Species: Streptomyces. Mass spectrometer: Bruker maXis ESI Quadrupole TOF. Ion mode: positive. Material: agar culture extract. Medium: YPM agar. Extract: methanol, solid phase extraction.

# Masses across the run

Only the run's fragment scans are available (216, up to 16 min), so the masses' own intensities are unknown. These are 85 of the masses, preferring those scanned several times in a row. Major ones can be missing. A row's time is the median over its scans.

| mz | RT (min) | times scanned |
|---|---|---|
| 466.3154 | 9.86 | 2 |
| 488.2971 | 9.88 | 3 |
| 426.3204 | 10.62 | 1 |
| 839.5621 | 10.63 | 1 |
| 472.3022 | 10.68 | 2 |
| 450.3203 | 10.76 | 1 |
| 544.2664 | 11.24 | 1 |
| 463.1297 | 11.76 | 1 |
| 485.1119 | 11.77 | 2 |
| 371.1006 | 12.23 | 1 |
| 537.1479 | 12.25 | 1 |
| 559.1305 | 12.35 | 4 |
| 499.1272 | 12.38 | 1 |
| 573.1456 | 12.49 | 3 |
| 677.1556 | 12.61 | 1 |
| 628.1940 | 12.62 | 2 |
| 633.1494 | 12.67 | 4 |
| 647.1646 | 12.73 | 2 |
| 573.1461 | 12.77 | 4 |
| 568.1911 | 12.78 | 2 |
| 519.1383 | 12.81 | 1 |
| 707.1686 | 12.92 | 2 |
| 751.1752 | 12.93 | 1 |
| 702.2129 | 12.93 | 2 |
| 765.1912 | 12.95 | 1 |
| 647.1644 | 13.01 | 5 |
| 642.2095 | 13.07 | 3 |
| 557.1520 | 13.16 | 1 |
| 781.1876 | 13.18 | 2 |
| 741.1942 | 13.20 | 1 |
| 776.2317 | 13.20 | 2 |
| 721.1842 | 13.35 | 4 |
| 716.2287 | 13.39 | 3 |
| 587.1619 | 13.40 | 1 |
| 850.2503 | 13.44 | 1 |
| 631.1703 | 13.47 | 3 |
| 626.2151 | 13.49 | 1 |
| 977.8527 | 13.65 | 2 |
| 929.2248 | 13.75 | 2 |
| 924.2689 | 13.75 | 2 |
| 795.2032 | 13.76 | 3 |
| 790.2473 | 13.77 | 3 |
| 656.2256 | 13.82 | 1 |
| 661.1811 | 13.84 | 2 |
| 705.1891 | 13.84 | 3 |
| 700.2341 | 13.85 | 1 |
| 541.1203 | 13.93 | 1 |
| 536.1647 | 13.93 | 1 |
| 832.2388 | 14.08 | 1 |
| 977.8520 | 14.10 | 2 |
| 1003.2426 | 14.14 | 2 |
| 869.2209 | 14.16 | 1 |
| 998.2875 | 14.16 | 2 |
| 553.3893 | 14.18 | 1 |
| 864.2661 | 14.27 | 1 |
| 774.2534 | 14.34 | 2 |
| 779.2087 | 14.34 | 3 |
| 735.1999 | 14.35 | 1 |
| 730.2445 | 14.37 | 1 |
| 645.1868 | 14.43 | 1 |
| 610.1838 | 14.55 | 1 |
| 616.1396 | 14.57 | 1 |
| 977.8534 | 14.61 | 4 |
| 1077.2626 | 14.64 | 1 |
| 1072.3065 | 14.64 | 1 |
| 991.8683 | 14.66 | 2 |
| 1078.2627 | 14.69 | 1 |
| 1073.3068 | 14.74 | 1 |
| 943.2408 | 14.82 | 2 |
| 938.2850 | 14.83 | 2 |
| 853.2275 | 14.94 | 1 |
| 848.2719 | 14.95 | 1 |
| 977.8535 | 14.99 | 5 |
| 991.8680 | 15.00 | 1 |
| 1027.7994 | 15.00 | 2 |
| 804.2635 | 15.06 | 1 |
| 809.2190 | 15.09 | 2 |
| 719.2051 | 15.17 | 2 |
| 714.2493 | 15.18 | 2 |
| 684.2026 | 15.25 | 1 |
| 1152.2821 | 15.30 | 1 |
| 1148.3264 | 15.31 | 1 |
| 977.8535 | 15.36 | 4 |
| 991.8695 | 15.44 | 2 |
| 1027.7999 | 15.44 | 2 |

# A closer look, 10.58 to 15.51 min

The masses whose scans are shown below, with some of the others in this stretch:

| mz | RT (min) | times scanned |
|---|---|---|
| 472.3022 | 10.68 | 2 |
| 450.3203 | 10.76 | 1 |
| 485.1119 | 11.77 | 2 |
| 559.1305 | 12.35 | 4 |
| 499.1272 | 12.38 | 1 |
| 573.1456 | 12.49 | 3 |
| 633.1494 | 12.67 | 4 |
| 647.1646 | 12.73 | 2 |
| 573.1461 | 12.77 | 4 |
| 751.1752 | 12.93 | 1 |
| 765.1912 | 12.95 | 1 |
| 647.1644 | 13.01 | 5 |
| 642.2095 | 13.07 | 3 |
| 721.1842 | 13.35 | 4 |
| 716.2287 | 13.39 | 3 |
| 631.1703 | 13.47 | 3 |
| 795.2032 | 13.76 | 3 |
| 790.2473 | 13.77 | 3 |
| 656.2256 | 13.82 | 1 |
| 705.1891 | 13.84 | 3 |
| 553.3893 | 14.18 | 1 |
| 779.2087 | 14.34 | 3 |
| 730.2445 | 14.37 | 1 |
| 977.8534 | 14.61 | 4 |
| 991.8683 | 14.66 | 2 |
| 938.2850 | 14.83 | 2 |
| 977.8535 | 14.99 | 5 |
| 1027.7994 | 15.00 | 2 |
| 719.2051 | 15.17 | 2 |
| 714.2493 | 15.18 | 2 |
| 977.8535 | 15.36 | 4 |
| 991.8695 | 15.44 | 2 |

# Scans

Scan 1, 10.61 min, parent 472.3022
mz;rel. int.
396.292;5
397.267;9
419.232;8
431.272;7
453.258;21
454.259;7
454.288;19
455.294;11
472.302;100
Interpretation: Best ion formula, uncertain: C26H43NNaO5+. This scan alone may not settle the call.

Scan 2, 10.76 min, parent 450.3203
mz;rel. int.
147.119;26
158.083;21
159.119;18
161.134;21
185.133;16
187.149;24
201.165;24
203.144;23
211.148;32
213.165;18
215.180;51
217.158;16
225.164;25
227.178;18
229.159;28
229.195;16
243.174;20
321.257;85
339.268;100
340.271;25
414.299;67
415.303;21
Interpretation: Likely Glycoursodeoxycholic acid, CC(CCC(=O)NCC(=O)O)C1CCC2C3C(O)CC4CC(O)CCC4(C)C3CCC12C (C26H43NO5, [M+H]+). (p = 0.80).
Structure candidates for C26H43NO5 [M+H]+, most likely first: Glycoursodeoxycholic acid, CC(CCC(=O)NCC(=O)O)C1CCC2C3C(O)CC4CC(O)CCC4(C)C3CCC12C (0.80) | glycodeoxycholic acid, CC(CCC(=O)NCC(=O)O)C1CCC2C3CCC4CC(O)CCC4(C)C3CC(O)C12C (0.03) | none of these (0.17)
Fragment ions: m/z 414.299 C26H40NO3+ (2 H2O lost) | m/z 339.268 C24H35O+ | m/z 321.257 C24H33+ | m/z 243.174 C17H23O+ | m/z 229.195 C17H25+ | m/z 229.159 C16H21O+ | m/z 227.178 C17H23+ | m/z 225.164 C17H21+ | m/z 217.158 C15H21O+ | m/z 215.180 C16H23+ | m/z 213.165 C16H21+ | m/z 211.148 C16H19+ | m/z 203.144 C14H19O+ | m/z 201.165 C15H21+ | m/z 187.149 C14H19+ | m/z 185.133 C14H17+ | m/z 161.134 C12H17+ | m/z 159.119 C12H15+ | m/z 158.083 C7H12NO3+ from *C(C)CCC(=O)NCC(=O)O | m/z 147.119 C11H15+

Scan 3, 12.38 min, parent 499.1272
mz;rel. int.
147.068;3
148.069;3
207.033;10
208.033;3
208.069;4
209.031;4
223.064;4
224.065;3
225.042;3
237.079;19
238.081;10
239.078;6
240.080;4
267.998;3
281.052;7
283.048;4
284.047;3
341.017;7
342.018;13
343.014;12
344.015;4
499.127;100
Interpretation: Reads as metal adduct ion. (p = 0.62)

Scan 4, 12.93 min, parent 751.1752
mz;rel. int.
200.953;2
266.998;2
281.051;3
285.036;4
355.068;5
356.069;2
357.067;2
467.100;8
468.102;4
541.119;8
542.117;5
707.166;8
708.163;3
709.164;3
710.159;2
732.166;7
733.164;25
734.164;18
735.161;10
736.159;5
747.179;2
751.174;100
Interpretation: Mass differences fit H2O to 733.164, C2H2O to 709.164. Tentative formulas, best first: C30H36N2NaO19+ 0.12.

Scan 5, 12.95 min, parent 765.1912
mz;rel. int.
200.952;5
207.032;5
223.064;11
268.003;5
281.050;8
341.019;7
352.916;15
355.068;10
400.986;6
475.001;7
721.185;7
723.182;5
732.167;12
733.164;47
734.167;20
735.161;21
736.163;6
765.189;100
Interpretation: Mass differences fit CH4O to 733.164, C2H2O to 723.182.

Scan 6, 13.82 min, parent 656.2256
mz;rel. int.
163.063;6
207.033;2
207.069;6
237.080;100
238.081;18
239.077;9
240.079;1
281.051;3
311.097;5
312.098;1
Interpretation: Tentative formulas, best first: C40H34NO8+ 0.10.

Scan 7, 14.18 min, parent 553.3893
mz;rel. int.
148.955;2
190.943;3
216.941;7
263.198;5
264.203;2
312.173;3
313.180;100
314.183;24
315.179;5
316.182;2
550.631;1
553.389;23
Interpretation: Ion C30H58NaO5S+, likely [M+Na]+ of C30H58O5S; structure open. (p = 0.71).
Structure candidates for C30H58O5S [M+Na]+, most likely first: Didodecyl 3,3'-sulphinylbispropionate, CCCCCCCCCCCCOC(=O)CC[S+]([O-])CCC(=O)OCCCCCCCCCCCC (0.37) | none of these (0.63)
Fragment ions: m/z 553.389 C30H58NaO5S+ (precursor) | m/z 313.180 C15H30NaO3S+ | m/z 263.198 C15H28NaO2+

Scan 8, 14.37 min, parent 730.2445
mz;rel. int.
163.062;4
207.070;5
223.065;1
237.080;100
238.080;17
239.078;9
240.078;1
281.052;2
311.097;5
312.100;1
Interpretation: No confident match or formula.

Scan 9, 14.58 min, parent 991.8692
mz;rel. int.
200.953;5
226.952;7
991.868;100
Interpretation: Reads as siloxane background ion. This scan alone may not settle the call. (p = 0.93)

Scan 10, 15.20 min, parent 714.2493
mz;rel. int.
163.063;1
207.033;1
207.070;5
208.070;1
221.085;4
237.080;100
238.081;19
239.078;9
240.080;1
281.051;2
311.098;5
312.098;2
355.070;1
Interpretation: Tentative formulas, best first: C39H40NO12+ 0.09.

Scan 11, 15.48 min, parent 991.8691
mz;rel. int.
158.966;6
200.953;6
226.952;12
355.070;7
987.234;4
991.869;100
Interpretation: Reads as siloxane background ion. This scan alone may not settle the call. (p = 0.93)

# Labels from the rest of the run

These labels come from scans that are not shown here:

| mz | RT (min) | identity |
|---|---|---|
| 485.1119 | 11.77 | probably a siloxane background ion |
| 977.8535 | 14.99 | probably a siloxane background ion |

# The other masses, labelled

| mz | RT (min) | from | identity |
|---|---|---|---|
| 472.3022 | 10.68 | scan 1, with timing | probably [M+Na]+ of the molecule that gives 450.3203 (likely Glycoursodeoxycholic acid) |
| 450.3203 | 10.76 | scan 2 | likely Glycoursodeoxycholic acid, C26H43NO5 [M+H]+ |
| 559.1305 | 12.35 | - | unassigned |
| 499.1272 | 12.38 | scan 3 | probably a metal adduct ion |
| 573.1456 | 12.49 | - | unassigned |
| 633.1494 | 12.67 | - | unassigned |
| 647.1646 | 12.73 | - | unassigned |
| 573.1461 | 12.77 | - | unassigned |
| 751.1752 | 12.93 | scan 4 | unassigned |
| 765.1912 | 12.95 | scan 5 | unassigned |
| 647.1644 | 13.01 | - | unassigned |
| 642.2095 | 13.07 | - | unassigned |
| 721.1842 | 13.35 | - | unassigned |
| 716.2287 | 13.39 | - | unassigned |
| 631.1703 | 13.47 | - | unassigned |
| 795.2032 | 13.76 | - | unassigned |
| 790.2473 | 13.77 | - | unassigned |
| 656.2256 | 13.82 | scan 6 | unassigned |
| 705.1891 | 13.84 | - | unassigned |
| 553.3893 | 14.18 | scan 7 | probably C30H58O5S [M+Na]+ |
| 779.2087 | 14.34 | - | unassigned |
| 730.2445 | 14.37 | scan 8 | unassigned |
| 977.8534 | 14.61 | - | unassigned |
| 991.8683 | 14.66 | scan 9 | probably a siloxane background ion |
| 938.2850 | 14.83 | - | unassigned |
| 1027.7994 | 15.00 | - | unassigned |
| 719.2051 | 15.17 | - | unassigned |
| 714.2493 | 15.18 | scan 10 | unassigned |
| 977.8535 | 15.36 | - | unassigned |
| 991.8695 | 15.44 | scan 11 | probably a siloxane background ion |

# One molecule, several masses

- At 10.76 min, 2 masses probably come from one molecule, likely Glycoursodeoxycholic acid (C26H43NO5): 450.3203 [M+H]+ and 472.3022 [M+Na]+.